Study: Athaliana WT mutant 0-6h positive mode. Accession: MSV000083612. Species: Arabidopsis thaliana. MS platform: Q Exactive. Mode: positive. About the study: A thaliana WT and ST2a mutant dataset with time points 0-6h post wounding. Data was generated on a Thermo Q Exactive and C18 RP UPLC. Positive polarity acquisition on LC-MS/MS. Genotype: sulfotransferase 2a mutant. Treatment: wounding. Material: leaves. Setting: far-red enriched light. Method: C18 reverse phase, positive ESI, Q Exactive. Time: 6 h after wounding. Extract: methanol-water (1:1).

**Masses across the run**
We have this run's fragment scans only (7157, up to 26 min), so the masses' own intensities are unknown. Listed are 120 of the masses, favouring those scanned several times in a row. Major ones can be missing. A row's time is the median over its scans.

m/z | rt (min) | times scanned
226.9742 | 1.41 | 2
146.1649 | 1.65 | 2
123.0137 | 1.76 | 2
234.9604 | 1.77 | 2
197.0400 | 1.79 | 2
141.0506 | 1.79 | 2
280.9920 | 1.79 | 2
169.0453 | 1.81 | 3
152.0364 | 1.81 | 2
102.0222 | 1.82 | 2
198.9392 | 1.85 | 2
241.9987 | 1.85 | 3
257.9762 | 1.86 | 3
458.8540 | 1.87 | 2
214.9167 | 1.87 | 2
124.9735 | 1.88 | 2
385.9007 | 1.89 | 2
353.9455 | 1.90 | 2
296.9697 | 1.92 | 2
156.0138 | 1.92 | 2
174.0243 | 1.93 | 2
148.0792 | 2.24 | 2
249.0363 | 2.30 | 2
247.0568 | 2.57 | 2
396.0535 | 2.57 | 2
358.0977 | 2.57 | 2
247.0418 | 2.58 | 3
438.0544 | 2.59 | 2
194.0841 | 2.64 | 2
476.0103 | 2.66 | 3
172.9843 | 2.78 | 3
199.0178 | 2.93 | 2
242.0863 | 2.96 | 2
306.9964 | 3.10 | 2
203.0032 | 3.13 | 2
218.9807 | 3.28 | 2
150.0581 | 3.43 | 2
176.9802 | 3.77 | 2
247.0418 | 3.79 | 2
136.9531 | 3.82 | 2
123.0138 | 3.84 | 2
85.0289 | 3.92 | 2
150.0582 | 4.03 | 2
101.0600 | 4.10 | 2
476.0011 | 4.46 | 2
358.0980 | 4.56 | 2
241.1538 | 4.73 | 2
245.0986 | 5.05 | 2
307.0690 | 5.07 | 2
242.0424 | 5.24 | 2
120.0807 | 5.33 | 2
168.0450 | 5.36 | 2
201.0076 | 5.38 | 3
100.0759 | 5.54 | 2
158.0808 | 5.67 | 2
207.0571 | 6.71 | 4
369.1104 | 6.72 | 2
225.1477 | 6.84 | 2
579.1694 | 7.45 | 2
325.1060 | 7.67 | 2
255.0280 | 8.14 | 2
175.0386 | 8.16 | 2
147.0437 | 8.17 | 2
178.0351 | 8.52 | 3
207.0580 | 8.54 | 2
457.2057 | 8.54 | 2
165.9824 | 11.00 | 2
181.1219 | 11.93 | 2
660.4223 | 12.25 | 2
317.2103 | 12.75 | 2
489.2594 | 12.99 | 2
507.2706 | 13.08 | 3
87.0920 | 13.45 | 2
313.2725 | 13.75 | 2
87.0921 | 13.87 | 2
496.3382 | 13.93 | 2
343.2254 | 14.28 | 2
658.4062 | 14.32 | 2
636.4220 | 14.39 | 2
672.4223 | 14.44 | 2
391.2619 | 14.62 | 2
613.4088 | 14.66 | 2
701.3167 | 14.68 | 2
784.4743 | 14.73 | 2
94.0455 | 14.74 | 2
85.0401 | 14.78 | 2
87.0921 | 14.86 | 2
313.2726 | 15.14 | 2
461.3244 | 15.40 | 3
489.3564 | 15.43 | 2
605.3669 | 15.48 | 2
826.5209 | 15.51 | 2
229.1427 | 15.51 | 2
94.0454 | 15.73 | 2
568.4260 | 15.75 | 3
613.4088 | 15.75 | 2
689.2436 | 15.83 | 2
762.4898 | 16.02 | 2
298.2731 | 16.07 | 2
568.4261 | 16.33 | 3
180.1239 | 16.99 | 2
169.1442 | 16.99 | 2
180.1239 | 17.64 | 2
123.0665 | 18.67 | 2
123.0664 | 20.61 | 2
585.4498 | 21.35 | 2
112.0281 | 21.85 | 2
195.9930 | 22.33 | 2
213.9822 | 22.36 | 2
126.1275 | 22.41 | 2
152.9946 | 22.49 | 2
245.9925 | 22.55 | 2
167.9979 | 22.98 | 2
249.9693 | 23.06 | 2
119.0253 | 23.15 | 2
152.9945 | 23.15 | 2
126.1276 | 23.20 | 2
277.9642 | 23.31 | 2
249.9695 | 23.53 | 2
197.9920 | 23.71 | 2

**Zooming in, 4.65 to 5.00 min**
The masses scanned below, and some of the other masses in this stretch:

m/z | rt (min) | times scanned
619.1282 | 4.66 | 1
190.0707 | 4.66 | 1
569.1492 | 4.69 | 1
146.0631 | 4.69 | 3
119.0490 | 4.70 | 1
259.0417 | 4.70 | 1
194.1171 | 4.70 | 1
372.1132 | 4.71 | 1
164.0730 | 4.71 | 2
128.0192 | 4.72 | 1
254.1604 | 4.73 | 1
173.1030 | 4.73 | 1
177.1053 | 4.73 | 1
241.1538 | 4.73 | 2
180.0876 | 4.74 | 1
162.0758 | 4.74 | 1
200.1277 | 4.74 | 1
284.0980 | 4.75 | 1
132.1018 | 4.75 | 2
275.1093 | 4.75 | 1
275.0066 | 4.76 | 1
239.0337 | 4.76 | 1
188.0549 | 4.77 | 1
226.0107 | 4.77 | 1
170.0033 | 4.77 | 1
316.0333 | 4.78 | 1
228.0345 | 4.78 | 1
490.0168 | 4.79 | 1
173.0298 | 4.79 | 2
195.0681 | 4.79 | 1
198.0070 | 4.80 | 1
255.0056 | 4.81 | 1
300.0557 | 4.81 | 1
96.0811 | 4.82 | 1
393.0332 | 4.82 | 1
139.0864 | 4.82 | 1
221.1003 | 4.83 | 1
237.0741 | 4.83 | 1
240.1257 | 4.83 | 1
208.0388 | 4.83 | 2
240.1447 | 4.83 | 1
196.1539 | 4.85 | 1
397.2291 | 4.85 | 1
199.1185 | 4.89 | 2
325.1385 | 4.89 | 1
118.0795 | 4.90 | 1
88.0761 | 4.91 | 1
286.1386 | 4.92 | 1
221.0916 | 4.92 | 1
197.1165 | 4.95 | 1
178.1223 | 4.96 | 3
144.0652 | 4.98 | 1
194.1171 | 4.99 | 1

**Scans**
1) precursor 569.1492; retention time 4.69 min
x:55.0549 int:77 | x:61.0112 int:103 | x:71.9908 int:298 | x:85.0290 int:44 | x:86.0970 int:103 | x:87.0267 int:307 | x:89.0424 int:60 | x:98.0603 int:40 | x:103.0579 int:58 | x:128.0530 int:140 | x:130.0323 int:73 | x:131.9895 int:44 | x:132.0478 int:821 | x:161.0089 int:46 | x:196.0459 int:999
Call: Low-mass fragments fit 86.0970 C5H12N+, 55.0549 C4H7+. No confident formula. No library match.

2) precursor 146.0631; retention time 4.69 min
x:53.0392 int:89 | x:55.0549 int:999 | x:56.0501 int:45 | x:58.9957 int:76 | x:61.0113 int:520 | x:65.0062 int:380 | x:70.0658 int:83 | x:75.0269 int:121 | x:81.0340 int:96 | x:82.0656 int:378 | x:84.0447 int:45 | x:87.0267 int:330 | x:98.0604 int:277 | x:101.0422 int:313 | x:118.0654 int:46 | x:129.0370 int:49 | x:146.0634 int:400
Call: Ion formula C6H12NOS+; adduct and structure open. (p = 1.00). Class: Sulfoxides.
Annotated peaks: m/z 53.0392 C4H5+; m/z 55.0549 C4H7+; m/z 56.0501 C3H6N+; m/z 58.9957 C2H3S+; m/z 61.0113 C2H5S+; m/z 65.0062 CH5OS+; m/z 70.0658 C4H8N+; m/z 75.0269 C3H7S+; m/z 81.0340 C5H5O+; m/z 82.0656 C5H8N+; m/z 84.0447 C4H6NO+; m/z 87.0267 C4H7S+; m/z 98.0604 C5H8NO+; m/z 101.0422 C5H9S+; m/z 129.0370 C6H9OS+; m/z 146.0634 C6H12NOS+ precursor

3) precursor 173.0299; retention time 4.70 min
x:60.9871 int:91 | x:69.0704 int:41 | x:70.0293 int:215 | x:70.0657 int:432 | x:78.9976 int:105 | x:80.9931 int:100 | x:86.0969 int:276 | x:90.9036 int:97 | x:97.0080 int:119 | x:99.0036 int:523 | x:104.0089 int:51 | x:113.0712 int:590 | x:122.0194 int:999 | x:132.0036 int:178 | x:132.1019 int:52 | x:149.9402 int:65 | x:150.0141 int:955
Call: No confident formula. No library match.

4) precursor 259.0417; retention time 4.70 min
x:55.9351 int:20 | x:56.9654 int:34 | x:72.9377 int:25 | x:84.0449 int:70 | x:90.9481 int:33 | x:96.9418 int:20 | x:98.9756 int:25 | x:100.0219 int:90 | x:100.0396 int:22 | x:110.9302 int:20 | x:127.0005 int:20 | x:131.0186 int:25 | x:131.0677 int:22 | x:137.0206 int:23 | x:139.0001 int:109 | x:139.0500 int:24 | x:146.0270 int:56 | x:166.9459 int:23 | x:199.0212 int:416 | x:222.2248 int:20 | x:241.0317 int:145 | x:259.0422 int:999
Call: Ion C8H12NaO8+, likely [M+Na]+ of C8H12O8; structure open. (p = 0.86).
Annotated peaks: m/z 127.0005 C3H4NaO4+; m/z 137.0206 C5H6NaO3+; m/z 139.0001 C4H4NaO4+; m/z 199.0212 C6H8NaO6+; m/z 241.0317 C8H10NaO7+; m/z 259.0422 C8H12NaO8+ precursor
Ranked candidates for C8H12O8 [M+Na]+: acetyl (2S,3R,4S,5R)-2,3,4,5-tetrahydroxy-6-oxohexanoate, CC(=O)OC(=O)C(O)C(O)C(O)C(O)C=O, p=0.11; CC(=O)OC(C(=O)O)C(O)C(O)C(O)C=O (in silico), p=0.09; 3-acetyloxy-2,4,5-trihydroxy-6-oxohexanoic acid, CC(=O)OC(C(O)C(=O)O)C(O)C(O)C=O, p=0.09; not listed, p=0.71

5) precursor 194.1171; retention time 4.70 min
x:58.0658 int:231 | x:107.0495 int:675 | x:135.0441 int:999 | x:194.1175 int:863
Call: [M]+ of C11H16NO2; a weak lead is (4-carboxyphenyl)methyl-trimethylazanium, C[N+](C)(C)Cc1ccc(C(=O)O)cc1 or something close to it. (p = 0.52).
Annotated peaks: m/z 58.0658 C3H8N+; m/z 107.0495 C7H7O+; m/z 135.0441 C8H7O2+; m/z 194.1175 C11H16NO2+ precursor
Ranked candidates for C11H16NO2 [M]+: (4-carboxyphenyl)methyl-trimethylazanium, C[N+](C)(C)Cc1ccc(C(=O)O)cc1, p=0.49; (3-carboxyphenyl)methyl-trimethylazanium, C[N+](C)(C)Cc1cccc(C(=O)O)c1, p=0.06; not listed, p=0.45

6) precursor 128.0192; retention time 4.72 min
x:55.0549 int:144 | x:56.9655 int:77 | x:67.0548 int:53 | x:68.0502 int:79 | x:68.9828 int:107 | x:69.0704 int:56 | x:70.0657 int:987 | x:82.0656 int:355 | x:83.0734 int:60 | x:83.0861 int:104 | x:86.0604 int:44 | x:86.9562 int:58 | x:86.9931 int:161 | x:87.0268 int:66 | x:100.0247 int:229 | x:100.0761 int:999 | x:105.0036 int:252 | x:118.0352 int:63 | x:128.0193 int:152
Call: Reads as magnesium adduct ion (MgC3H6NO3+). This scan alone may not settle the call. (p = 0.85)

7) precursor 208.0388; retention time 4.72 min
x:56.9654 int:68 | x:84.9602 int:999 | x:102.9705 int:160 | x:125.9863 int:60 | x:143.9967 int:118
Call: Reads as inorganic or metal-containing ion. (p = 0.80)

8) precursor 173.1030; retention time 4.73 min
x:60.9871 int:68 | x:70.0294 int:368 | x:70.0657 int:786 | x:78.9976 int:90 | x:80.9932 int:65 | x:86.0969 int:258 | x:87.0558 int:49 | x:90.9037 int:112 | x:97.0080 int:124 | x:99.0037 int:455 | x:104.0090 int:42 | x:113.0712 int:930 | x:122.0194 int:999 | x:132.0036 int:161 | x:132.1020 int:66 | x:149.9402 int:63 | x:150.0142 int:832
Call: Ion C6H13N4O2+, likely [M+H]+ of C6H12N4O2; structure open. Much of the strong signal is not assigned to this ion.

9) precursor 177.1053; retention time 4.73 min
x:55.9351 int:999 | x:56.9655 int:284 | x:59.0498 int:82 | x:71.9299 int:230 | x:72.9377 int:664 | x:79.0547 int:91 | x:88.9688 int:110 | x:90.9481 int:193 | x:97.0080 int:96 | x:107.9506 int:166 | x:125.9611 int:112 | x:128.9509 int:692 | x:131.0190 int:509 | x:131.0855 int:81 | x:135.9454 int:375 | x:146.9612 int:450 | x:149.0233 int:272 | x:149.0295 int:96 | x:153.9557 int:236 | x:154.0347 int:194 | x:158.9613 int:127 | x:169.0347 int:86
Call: Best ion formula, uncertain: C7H17N2OS+. This ion alone may not settle the call. Much of the strong signal is not assigned to this ion.

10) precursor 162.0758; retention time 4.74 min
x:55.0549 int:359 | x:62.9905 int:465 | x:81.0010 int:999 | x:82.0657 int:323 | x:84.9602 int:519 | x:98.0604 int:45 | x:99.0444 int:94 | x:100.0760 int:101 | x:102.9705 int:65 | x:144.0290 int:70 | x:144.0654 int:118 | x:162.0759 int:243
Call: Ion C6H12NO4+, likely [M+H]+ of C6H11NO4; structure open. Much of the strong signal is not assigned to this ion.

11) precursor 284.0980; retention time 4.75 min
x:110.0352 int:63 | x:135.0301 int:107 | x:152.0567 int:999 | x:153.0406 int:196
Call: Ion C10H14N5O5+, likely [M+H]+ of C10H13N5O5; structure open. (p = 1.00). Class: Purine nucleosides.
Annotated peaks: m/z 110.0352 C4H4N3O+; m/z 152.0567 C5H6N5O+; m/z 153.0406 C5H5N4O2+
Ranked candidates for C10H13N5O5 [M+H]+: Guanosine, Nc1nc2c(ncn2C2OC(CO)C(O)C2O)c(=O)[nH]1, p=0.37; not listed, p=0.63

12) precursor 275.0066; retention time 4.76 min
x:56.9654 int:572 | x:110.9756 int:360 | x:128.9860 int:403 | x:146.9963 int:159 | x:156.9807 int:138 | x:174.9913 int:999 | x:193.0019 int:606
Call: Reads as metal adduct ion. (p = 0.89)

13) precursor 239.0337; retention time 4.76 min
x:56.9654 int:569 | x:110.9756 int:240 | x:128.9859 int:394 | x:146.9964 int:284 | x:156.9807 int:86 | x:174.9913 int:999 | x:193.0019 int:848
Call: Reads as calcium adduct ion (CaC8H11N2O4+). (p = 0.84)

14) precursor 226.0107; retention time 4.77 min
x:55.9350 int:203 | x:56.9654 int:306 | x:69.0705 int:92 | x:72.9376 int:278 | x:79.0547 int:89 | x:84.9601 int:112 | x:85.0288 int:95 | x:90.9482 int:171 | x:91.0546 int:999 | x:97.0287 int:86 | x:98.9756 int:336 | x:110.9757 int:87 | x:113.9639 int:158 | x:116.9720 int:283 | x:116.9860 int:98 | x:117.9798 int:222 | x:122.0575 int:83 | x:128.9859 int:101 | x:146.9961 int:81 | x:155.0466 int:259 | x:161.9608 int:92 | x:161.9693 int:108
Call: Ion formula C7H9KNO5+; adduct and structure open. This ion alone may not settle the call. Much of the strong signal is not assigned to this ion.

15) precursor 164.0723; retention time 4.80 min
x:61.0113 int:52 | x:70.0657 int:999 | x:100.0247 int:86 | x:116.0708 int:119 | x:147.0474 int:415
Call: Ion formula C6H14NO2S+; adduct and structure open. (p = 0.92).
Annotated peaks: m/z 61.0113 C2H5S+; m/z 70.0657 C4H8N+; m/z 116.0708 C5H10NO2+; m/z 147.0474 C6H11O2S+

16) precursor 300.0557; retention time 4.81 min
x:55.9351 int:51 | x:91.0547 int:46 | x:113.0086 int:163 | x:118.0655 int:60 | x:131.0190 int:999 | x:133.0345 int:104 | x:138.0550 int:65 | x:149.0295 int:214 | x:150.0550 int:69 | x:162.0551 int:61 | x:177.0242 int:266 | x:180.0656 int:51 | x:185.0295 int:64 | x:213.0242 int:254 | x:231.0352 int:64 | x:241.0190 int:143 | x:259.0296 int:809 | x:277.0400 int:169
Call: Low-mass fragments fit 118.0655 C8H8N+. No confident formula. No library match.

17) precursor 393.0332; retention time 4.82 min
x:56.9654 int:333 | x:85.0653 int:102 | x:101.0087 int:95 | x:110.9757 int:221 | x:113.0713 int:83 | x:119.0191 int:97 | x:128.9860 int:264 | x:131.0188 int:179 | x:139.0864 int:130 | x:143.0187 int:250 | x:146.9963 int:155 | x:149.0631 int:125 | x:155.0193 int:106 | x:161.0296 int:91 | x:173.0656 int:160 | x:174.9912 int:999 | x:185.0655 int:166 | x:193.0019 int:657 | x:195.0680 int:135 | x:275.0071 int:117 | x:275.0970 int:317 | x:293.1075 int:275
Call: Low-mass fragments fit 113.0713 C5H9N2O+, 85.0653 C5H9O+. No confident formula. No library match.

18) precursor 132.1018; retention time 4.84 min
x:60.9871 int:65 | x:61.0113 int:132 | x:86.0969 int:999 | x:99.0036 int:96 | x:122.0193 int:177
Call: Ion C6H14NO2+, likely [M+H]+ of C6H13NO2; structure open. (p = 0.96). Class: Carboxylic acids and derivatives.
Annotated peaks: m/z 86.0969 C5H12N+
Ranked candidates for C6H13NO2 [M+H]+: Leucine, CC(C)CC(N)C(=O)O, p=0.26; Isoleucine, CCC(C)C(N)C(=O)O, p=0.13; Norleucine, CCCCC(N)C(=O)O, p=0.03; not listed, p=0.58

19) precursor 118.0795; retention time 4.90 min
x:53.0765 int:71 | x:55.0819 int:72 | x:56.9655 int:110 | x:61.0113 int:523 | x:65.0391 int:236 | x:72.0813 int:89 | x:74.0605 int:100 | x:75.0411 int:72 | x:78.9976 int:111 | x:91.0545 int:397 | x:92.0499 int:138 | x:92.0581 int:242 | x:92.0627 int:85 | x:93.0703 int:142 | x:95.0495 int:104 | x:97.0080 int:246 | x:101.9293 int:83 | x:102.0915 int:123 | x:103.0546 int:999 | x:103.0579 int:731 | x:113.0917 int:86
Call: Low-mass fragments fit 103.0546 C8H7+, 91.0545 C7H7+, 65.0391 C5H5+. Commonly read as 91.0545 (benzyl or tropylium), though other structures fit. No confident formula. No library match.

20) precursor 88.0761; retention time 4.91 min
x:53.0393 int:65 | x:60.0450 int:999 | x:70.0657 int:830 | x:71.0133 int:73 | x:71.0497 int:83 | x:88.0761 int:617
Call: Ion C4H10NO+, likely [M+H]+ of C4H9NO; structure open. (p = 0.91).
Annotated peaks: m/z 53.0393 C4H5+; m/z 60.0450 C2H6NO+; m/z 70.0657 C4H8N+; m/z 71.0497 C4H7O+; m/z 88.0761 C4H10NO+ precursor
Ranked candidates for C4H9NO [M+H]+: N-ethylacetamide, CCNC(C)=O, p=0.41; 3-methylazetidin-2-ol, CC1CNC1O, p=0.06; 1-methylazetidin-2-ol, CN1CCC1O, p=0.06; 2-methylazetidin-2-ol, CC1(O)CCN1, p=0.04; not listed, p=0.43

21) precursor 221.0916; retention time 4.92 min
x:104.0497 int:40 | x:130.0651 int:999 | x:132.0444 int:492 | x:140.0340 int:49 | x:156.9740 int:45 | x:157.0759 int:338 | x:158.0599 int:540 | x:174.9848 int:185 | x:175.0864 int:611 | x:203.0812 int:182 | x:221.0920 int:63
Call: Ion C11H13N2O3+, likely [M+H]+ of C11H12N2O3; structure open. (p = 0.97). Class: Indoles and derivatives.
Annotated peaks: m/z 104.0497 C7H6N+; m/z 130.0651 C9H8N+; m/z 132.0444 C8H6NO+; m/z 140.0340 C6H6NO3+; m/z 157.0759 C10H9N2+; m/z 158.0599 C10H8NO+; m/z 175.0864 C10H11N2O+; m/z 203.0812 C11H11N2O2+; m/z 221.0920 C11H13N2O3+ precursor
Ranked candidates for C11H12N2O3 [M+H]+: Oxindolylalanine, NC(CC1C(=O)Nc2ccccc21)C(=O)O, p=0.39; 2-amino-3-(3-hydroxyindol-3-yl)propanoic acid, NC(CC1(O)C=Nc2ccccc21)C(=O)O, p=0.05; 2-(3-amino-2-oxo-3,4-dihydro-1H-quinolin-4-yl)acetic acid, NC1C(=O)Nc2ccccc2C1CC(=O)O, p=0.04; NC1CC2(O)C(O)c3ccccc3N2C1=O (in silico), p=0.03; not listed, p=0.49

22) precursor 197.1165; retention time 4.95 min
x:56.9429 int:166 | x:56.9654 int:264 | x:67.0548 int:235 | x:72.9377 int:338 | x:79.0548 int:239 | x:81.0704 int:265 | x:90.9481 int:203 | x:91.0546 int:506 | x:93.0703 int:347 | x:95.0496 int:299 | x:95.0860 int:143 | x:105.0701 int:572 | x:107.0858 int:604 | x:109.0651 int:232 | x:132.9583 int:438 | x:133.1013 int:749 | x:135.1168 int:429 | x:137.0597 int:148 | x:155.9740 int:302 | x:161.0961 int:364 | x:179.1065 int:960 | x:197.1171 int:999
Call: C11H16O3, [M+H]+: Loliolide or an isomer (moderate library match). CC1(C)CC(O)CC2(C)OC(=O)C=C12. Class: Organoheterocyclic compounds / Benzofurans.
Annotated peaks: m/z 79.0548 C6H7+; m/z 81.0704 C6H9+; m/z 91.0546 C7H7+; m/z 93.0703 C7H9+; m/z 95.0496 C6H7O+; m/z 95.0860 C7H11+; m/z 105.0701 C8H9+; m/z 107.0858 C8H11+; m/z 109.0651 C7H9O+; m/z 133.1013 C10H13+; m/z 135.1168 C10H15+; m/z 137.0597 C8H9O2+; m/z 161.0961 C11H13O+; m/z 179.1065 C11H15O2+; m/z 197.1171 C11H17O3+ precursor

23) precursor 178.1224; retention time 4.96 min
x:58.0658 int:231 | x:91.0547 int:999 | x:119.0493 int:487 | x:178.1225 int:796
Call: Ion formula C11H16NO+; adduct and structure open. (p = 1.00).
Annotated peaks: m/z 58.0658 C3H8N+; m/z 91.0547 C7H7+; m/z 119.0493 C8H7O+; m/z 178.1225 C11H16NO+ precursor
Ranked candidates for C11H16NO [M]+: trimethyl-(2-oxo-1-phenylethyl)azanium, C[N+](C)(C)C(C=O)c1ccccc1, p=0.09; (4-formylphenyl)methyl-trimethylazanium, C[N+](C)(C)Cc1ccc(C=O)cc1, p=0.09; trimethyl(phenacyl)azanium, C[N+](C)(C)CC(=O)c1ccccc1, p=0.07; not listed, p=0.75

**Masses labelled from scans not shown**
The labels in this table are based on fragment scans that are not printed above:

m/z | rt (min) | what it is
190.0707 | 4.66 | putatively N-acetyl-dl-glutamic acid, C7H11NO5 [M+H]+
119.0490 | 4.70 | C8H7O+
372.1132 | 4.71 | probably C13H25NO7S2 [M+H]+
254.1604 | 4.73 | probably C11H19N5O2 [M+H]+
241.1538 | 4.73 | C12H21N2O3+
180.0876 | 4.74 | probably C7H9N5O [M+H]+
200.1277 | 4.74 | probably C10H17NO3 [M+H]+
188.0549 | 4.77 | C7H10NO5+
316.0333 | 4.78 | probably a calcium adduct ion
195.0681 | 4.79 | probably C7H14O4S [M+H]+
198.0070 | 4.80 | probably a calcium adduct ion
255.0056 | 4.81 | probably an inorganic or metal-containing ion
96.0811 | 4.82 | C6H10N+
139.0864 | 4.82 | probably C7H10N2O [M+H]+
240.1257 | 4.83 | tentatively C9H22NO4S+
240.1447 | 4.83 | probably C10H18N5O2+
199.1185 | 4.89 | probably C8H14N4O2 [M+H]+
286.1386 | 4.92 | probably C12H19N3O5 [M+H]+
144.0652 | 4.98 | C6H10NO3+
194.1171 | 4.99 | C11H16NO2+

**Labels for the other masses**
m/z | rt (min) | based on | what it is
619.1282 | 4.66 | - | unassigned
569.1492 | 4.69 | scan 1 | unassigned
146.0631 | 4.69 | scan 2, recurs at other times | C6H12NOS+ (perhaps background, or a peak's tail)
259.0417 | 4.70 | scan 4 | probably C8H12O8 [M+Na]+
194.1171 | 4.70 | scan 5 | tentatively (4-carboxyphenyl)methyl-trimethylazanium or an isomer, C11H16NO2 [M]+, usually a lab contaminant
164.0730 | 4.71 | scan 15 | C6H14NO2S+
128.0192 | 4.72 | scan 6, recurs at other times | probably a magnesium adduct ion (perhaps background, or a peak's tail)
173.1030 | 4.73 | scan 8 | probably C6H12N4O2 [M+H]+ (the spectrum may be mixed)
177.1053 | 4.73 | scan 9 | tentatively C7H17N2OS+ (the spectrum may be mixed)
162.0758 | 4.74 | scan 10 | probably C6H11NO4 [M+H]+ (the spectrum may be mixed)
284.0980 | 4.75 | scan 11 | probably C10H13N5O5 [M+H]+
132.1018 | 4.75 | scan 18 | probably C6H13NO2 [M+H]+
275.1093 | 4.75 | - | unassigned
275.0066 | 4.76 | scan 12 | probably a metal adduct ion
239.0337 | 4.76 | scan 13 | probably a calcium adduct ion
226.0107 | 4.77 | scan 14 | probably C7H9KNO5+ (the spectrum may be mixed)
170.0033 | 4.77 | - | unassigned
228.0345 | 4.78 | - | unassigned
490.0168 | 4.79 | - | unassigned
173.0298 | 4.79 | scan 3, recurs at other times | unassigned (perhaps background, or a peak's tail)
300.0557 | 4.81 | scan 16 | unassigned
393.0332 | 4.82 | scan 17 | unassigned
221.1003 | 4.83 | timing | probably [M+Na]+ of the molecule that gives 199.1185 (C8H14N4O2)
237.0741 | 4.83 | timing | probably [M+K]+ of the molecule that gives 199.1185 (C8H14N4O2)
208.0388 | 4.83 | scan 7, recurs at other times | probably an inorganic or metal-containing ion (perhaps background, or a peak's tail)
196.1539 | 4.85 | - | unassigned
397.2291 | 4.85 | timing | probably [2M+H]+ of the molecule that gives 199.1185 (C8H14N4O2)
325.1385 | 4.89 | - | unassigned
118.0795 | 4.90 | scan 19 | unassigned
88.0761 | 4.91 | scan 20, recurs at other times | probably C4H9NO [M+H]+ (perhaps background, or a peak's tail)
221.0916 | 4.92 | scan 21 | probably C11H12N2O3 [M+H]+
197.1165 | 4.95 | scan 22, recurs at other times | tentatively Loliolide or an isomer, C11H16O3 [M+H]+ (perhaps background, or a peak's tail)
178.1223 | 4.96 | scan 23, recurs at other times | C11H16NO+ (perhaps background, or a peak's tail)

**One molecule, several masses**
- At 4.89 min, 4 masses probably come from one molecule, C8H14N4O2: 199.1185 [M+H]+, 221.1003 [M+Na]+, 237.0741 [M+K]+ and 397.2291 [2M+H]+.